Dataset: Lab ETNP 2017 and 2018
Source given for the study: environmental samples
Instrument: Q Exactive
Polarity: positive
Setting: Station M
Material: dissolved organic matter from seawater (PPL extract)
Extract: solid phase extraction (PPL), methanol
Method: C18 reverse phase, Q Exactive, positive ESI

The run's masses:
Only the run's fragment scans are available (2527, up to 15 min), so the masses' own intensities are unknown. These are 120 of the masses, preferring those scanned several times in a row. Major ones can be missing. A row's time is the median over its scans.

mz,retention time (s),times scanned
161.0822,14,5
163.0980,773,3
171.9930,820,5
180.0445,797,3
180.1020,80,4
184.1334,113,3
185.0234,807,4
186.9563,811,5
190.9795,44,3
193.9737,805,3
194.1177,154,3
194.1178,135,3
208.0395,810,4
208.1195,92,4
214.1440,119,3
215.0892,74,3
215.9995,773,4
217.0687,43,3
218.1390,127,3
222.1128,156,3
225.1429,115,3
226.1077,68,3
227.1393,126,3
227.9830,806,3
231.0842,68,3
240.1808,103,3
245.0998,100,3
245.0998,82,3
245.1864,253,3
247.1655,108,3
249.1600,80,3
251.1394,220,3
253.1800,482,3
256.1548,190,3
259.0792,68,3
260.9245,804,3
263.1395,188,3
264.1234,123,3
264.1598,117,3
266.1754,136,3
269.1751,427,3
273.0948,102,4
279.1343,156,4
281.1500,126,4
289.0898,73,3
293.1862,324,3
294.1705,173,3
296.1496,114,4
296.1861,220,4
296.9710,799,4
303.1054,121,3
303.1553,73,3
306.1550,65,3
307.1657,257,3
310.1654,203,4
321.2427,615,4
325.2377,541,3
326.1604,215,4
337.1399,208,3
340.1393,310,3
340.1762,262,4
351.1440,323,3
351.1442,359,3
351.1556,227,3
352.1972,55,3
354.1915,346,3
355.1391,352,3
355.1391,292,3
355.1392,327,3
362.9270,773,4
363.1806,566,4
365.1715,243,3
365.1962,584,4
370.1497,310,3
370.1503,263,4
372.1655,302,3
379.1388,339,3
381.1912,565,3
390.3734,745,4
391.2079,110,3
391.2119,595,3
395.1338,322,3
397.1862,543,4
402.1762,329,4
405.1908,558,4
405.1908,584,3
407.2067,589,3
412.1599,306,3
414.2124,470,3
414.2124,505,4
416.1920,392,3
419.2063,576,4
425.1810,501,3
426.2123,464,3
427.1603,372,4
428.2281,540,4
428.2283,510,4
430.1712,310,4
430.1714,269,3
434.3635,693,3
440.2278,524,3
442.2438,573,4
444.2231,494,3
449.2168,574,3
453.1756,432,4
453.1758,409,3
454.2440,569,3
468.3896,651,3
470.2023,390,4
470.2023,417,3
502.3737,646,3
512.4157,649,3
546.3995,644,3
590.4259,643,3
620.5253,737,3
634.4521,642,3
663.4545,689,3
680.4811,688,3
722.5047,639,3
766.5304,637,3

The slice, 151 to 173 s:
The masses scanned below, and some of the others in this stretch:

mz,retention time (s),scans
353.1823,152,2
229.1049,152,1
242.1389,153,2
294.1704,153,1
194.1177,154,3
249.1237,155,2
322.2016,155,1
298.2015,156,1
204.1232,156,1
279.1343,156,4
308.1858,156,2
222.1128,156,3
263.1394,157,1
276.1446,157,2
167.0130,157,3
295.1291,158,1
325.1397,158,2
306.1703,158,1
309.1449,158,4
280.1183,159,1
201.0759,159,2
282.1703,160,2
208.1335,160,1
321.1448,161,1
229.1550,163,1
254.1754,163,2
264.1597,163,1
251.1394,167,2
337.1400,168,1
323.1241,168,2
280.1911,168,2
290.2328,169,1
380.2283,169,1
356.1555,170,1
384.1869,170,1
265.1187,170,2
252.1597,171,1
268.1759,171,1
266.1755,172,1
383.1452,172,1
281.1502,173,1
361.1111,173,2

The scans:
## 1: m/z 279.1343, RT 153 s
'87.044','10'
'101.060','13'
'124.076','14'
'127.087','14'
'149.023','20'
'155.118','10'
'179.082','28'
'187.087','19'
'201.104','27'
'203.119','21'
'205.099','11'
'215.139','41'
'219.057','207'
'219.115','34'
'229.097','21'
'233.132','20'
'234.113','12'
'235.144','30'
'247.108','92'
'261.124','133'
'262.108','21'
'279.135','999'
Best ion formula, uncertain: C14H19N2O4+.

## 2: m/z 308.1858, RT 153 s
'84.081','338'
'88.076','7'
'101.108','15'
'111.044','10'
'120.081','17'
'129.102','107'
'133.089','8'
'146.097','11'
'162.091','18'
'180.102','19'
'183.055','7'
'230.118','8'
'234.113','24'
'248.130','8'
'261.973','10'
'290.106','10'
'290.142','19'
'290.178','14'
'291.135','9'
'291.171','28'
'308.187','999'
Best ion formula, uncertain: C17H26NO4+. Confidence 0.80.
Peak assignments: 84.081 C5H10N+; 120.081 C8H10N+; 162.091 C10H12NO+; 180.102 C10H14NO2+; 234.113 C13H16NO3+; 308.187 C17H26NO4+ (precursor)

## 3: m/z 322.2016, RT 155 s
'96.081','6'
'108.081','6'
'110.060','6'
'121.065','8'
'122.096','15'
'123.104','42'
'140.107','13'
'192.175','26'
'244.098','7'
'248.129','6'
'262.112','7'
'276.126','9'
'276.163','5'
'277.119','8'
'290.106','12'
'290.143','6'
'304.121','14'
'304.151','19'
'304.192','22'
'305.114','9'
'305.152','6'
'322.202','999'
Best ion formula, uncertain: C18H28NO4+. Confidence 0.80.
Peak assignments: 96.081 C6H10N+; 108.081 C7H10N+; 110.060 C6H8NO+; 121.065 C8H9O+; 122.096 C8H12N+; 140.107 C8H14NO+; 192.175 C13H22N+; 248.129 C14H18NO3+; 304.192 C18H26NO3+; 322.202 C18H28NO4+ (precursor)

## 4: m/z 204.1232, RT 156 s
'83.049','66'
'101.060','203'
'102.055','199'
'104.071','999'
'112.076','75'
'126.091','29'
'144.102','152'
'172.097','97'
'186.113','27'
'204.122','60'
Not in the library, but it fragments like 3-hydroxypentanoyl alanine (CCC(O)CC(=O)NC(C)C(=O)O) offset by +14.0157 = +CH2. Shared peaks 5, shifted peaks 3. Likely C9H17NO4, observed as [M+H]+. Suggests one more CH2 (methylated form or homolog). The formula is firmer than the structure.
Peak assignments: 83.049 C5H7O+; 101.060 C5H9O2+; 102.055 C4H8NO2+; 104.071 C4H10NO2+; 112.076 C6H10NO+; 126.091 C7H12NO+; 144.102 C7H14NO2+; 172.097 C8H14NO3+; 186.113 C9H16NO3+; 204.122 C9H18NO4+ (precursor)

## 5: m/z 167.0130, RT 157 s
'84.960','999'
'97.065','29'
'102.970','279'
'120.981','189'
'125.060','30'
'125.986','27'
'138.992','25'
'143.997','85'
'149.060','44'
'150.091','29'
Reads as inorganic or metal-containing ion. Confidence 0.80.

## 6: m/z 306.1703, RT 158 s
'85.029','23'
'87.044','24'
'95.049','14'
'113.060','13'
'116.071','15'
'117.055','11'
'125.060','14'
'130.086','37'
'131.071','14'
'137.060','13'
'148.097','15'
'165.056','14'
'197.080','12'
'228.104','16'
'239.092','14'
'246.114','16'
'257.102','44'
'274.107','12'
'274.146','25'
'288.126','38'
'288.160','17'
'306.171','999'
Best ion formula, uncertain: C17H24NO4+. Confidence 0.57.
Peak assignments: 85.029 C4H5O2+; 87.044 C4H7O2+; 95.049 C6H7O+; 113.060 C6H9O2+; 116.071 C5H10NO2+; 117.055 C5H9O3+; 125.060 C7H9O2+; 130.086 C6H12NO2+; 131.071 C6H11O3+; 137.060 C8H9O2+; 148.097 C6H14NO3+; 165.056 C9H9O3+; 197.080 C10H13O4+; 288.160 C17H22NO3+; 306.171 C17H24NO4+ (precursor)

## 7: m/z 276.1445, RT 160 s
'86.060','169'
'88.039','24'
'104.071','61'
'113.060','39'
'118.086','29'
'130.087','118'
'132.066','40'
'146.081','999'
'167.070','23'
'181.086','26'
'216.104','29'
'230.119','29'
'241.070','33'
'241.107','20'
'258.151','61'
Composition C12H22NO6+; not identified further. This scan alone may not settle the call. Confidence 0.94.
Peak assignments: 86.060 C4H8NO+; 104.071 C4H10NO2+; 130.087 C6H12NO2+; 132.066 C5H10NO3+; 146.081 C6H12NO3+

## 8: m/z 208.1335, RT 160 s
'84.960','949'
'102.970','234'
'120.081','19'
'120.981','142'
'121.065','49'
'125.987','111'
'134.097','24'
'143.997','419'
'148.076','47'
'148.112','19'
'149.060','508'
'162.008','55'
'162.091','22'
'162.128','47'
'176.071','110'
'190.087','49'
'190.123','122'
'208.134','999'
Best ion formula, uncertain: C12H18NO2+. Possibly formed in the source.

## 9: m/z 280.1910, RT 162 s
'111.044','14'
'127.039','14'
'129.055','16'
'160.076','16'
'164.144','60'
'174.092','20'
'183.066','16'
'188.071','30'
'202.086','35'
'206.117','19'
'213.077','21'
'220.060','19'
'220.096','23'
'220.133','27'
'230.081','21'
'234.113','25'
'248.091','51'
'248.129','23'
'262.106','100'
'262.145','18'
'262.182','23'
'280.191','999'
Best ion formula, uncertain: C16H26NO3+. This scan alone may not settle the call.

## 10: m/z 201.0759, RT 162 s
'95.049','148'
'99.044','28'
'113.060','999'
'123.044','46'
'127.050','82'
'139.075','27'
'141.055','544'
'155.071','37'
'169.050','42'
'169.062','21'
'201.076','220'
Level 3: related to the [M+H-H2O]+ ion of Vanylglycol, COc1cc(C(O)CO)ccc1O, with +H2O2 (+34.0055 Da). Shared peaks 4, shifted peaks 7. Ion formula C9H13O5+. Most simply two hydroxyls across a double bond, position undetermined. Treat the relationship as a lead only.
Peak assignments: 95.049 C6H7O+; 99.044 C5H7O2+; 113.060 C6H9O2+; 123.044 C7H7O2+; 141.055 C7H9O3+; 155.071 C8H11O3+; 169.050 C8H9O4+; 201.076 C9H13O5+ (precursor)

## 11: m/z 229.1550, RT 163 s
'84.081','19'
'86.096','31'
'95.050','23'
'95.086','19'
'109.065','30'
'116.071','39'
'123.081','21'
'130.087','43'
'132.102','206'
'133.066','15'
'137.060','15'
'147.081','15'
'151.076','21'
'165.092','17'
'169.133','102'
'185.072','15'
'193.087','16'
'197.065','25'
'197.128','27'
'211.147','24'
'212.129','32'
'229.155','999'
Ion C11H21N2O3+, likely [M+H]+ of C11H20N2O3; structure open. Confidence 0.81. Class: Carboxylic acids and derivatives.
Peak assignments: 84.081 C5H10N+; 86.096 C5H12N+; 95.050 C6H7O+; 95.086 C7H11+; 109.065 C7H9O+; 116.071 C5H10NO2+; 123.081 C8H11O+; 130.087 C6H12NO2+; 132.102 C6H14NO2+; 133.066 C9H9O+; 137.060 C8H9O2+; 147.081 C10H11O+; 151.076 C9H11O2+; 165.092 C10H13O2+; 169.133 C9H17N2O+; 212.129 C11H18NO3+; 229.155 C11H21N2O3+ (precursor)

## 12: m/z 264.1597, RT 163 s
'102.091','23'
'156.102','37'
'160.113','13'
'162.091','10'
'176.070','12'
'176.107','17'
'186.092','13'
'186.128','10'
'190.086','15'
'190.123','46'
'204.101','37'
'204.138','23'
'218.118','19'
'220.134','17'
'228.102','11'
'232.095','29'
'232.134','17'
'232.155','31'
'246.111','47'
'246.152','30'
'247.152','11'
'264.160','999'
Ion C15H22NO3+, likely [M+H]+ of C15H21NO3; structure open. Confidence 0.90.
Peak assignments: 102.091 C5H12NO+; 156.102 C8H14NO2+; 160.113 C11H14N+; 162.091 C10H12NO+; 176.070 C10H10NO2+; 176.107 C11H14NO+; 186.092 C12H12NO+; 186.128 C13H16N+; 190.086 C11H12NO2+; 190.123 C12H16NO+; 204.101 C12H14NO2+; 218.118 C13H16NO2+; 220.134 C13H18NO2+; 232.134 C14H18NO2+; 264.160 C15H22NO3+ (precursor)

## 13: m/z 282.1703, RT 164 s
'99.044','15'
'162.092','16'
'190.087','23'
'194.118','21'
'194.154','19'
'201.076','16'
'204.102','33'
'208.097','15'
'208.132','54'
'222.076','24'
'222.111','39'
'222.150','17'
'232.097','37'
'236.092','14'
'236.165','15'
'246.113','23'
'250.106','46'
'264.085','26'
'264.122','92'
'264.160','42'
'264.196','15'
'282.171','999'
Ion C15H24NO4+, likely [M+H]+ of C15H23NO4; structure open.

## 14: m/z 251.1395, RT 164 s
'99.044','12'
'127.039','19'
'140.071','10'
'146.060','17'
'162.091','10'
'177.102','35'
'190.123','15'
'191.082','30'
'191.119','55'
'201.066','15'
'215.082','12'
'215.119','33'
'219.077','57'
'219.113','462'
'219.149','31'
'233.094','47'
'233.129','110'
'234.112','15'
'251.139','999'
Best ion formula, uncertain: C13H19N2O3+. Confidence 0.75.
Peak assignments: 127.039 C6H7O3+; 177.102 C10H13N2O+; 191.082 C10H11N2O2+; 191.119 C11H15N2O+; 215.119 C13H15N2O+; 219.113 C12H15N2O2+; 233.129 C13H17N2O2+; 251.139 C13H19N2O3+ (precursor)

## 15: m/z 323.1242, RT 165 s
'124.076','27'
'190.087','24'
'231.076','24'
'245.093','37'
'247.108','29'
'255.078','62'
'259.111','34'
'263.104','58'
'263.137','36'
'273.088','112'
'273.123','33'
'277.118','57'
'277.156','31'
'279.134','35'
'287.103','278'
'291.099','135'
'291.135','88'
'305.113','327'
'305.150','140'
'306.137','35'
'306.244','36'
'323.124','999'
Composition C15H19N2O6+; not identified further. Confidence 0.99.
Peak assignments: 124.076 C7H10NO+; 190.087 C11H12NO2+; 231.076 C12H11N2O3+; 245.093 C13H13N2O3+; 247.108 C13H15N2O3+; 255.078 C14H11N2O3+; 273.088 C14H13N2O4+; 277.118 C14H17N2O4+; 279.134 C14H19N2O4+; 287.103 C15H15N2O4+; 291.099 C14H15N2O5+; 305.113 C15H17N2O5+; 323.124 C15H19N2O6+ (precursor)

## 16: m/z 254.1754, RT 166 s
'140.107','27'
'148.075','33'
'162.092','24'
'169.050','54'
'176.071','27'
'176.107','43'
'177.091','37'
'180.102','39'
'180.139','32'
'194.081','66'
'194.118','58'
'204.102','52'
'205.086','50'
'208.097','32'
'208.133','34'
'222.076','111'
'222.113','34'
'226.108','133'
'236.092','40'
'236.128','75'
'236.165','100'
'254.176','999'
Best ion formula, uncertain: C14H24NO3+.

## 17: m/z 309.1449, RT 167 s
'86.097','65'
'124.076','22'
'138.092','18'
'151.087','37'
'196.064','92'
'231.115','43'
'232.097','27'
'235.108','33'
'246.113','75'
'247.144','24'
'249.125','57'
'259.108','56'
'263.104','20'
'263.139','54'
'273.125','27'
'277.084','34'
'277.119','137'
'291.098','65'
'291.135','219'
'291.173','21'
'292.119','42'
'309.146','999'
Composition C15H21N2O5+; not identified further. Confidence 0.99.
Peak assignments: 86.097 C5H12N+; 124.076 C7H10NO+; 138.092 C8H12NO+; 151.087 C8H11N2O+; 196.064 C12H8N2O+•; 232.097 C13H14NO3+; 235.108 C12H15N2O3+; 246.113 C14H16NO3+; 247.144 C14H19N2O2+; 249.125 C13H17N2O3+; 259.108 C14H15N2O3+; 263.104 C13H15N2O4+; 263.139 C14H19N2O3+; 277.119 C14H17N2O4+; 291.135 C15H19N2O4+; 292.119 C15H18NO5+; 309.146 C15H21N2O5+ (precursor)

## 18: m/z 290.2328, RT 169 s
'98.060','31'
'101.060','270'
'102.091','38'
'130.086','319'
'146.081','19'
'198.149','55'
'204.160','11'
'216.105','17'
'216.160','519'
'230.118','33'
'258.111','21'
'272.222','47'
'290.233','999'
Ion C15H32NO4+, likely [M+H]+ of C15H31NO4; structure open. Confidence 0.90.
Peak assignments: 98.060 C5H8NO+; 101.060 C5H9O2+; 102.091 C5H12NO+; 130.086 C6H12NO2+; 216.160 C11H22NO3+; 272.222 C15H30NO3+; 290.233 C15H32NO4+ (precursor)

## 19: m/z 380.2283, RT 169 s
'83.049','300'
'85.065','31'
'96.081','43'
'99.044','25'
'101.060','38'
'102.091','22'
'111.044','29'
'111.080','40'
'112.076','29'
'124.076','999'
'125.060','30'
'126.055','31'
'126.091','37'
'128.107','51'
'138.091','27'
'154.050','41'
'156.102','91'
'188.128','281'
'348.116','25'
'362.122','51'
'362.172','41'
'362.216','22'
Best ion formula, uncertain: C17H34NO8+. Confidence 0.82.
Peak assignments: 83.049 C5H7O+; 96.081 C6H10N+; 124.076 C7H10NO+; 128.107 C7H14NO+; 154.050 C7H8NO3+; 156.102 C8H14NO2+; 188.128 C9H18NO3+

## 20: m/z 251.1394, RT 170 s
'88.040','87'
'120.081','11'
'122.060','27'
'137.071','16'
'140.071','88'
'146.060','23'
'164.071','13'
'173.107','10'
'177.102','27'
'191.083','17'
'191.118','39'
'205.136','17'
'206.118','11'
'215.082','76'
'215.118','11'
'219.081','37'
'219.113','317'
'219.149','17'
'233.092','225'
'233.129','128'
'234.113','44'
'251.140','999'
Best ion formula, uncertain: C13H19N2O3+. Confidence 0.75.
Peak assignments: 88.040 C3H6NO2+; 122.060 C7H8NO+; 137.071 C7H9N2O+; 140.071 C7H10NO2+; 146.060 C9H8NO+; 164.071 C9H10NO2+; 177.102 C10H13N2O+; 191.118 C11H15N2O+; 219.113 C12H15N2O2+; 233.129 C13H17N2O2+; 234.113 C13H16NO3+; 251.140 C13H19N2O3+ (precursor)

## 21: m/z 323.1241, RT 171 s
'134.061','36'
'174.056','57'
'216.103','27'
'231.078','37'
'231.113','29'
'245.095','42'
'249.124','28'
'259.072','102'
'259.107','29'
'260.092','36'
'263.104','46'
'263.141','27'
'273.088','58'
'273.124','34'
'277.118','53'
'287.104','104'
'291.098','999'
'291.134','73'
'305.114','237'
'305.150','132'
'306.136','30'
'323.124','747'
Best ion formula, uncertain: C15H19N2O6+. Confidence 0.53.
Peak assignments: 174.056 C10H8NO2+; 259.072 C13H11N2O4+; 263.104 C13H15N2O4+; 273.088 C14H13N2O4+; 277.118 C14H17N2O4+; 287.104 C15H15N2O4+; 291.098 C14H15N2O5+; 305.114 C15H17N2O5+; 323.124 C15H19N2O6+ (precursor)

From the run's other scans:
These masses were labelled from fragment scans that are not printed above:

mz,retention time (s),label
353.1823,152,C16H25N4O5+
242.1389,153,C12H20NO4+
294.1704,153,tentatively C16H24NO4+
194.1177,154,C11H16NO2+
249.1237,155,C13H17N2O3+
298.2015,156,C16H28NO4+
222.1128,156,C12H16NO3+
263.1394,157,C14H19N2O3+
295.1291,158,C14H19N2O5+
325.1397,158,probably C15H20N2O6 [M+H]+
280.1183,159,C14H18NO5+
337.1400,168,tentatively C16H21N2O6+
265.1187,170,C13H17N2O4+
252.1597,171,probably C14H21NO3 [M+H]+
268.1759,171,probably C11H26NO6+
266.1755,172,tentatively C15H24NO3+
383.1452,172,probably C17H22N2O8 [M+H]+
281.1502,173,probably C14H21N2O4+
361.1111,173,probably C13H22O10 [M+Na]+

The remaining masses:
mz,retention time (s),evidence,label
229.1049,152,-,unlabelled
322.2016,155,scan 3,tentatively C18H28NO4+
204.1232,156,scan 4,probably C9H17NO4 [M+H]+
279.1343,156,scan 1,tentatively C14H19N2O4+
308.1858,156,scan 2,tentatively C17H26NO4+
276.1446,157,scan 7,probably C12H22NO6+
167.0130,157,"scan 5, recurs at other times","probably an inorganic or metal-containing ion (perhaps background, or a peak's tail)"
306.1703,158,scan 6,tentatively C17H24NO4+
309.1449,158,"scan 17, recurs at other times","C15H21N2O5+ (perhaps background, or a peak's tail)"
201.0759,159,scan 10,C9H13O5+
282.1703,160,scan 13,probably C15H23NO4 [M+H]+
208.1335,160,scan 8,tentatively C12H18NO2+
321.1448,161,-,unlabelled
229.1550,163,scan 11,probably C11H20N2O3 [M+H]+
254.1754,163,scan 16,tentatively C14H24NO3+
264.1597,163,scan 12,probably C15H21NO3 [M+H]+
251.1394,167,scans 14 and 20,tentatively C13H19N2O3+
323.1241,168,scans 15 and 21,C15H19N2O6+
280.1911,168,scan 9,tentatively C16H26NO3+
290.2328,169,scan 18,probably C15H31NO4 [M+H]+
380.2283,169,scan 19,tentatively C17H34NO8+
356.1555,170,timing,probably [M+NH4]+ of the molecule that gives 361.1111 (C13H22O10)
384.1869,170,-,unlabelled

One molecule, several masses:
- At 173 s, 2 masses probably come from one molecule, C13H22O10: 361.1111 [M+Na]+ and 356.1555 [M+NH4]+.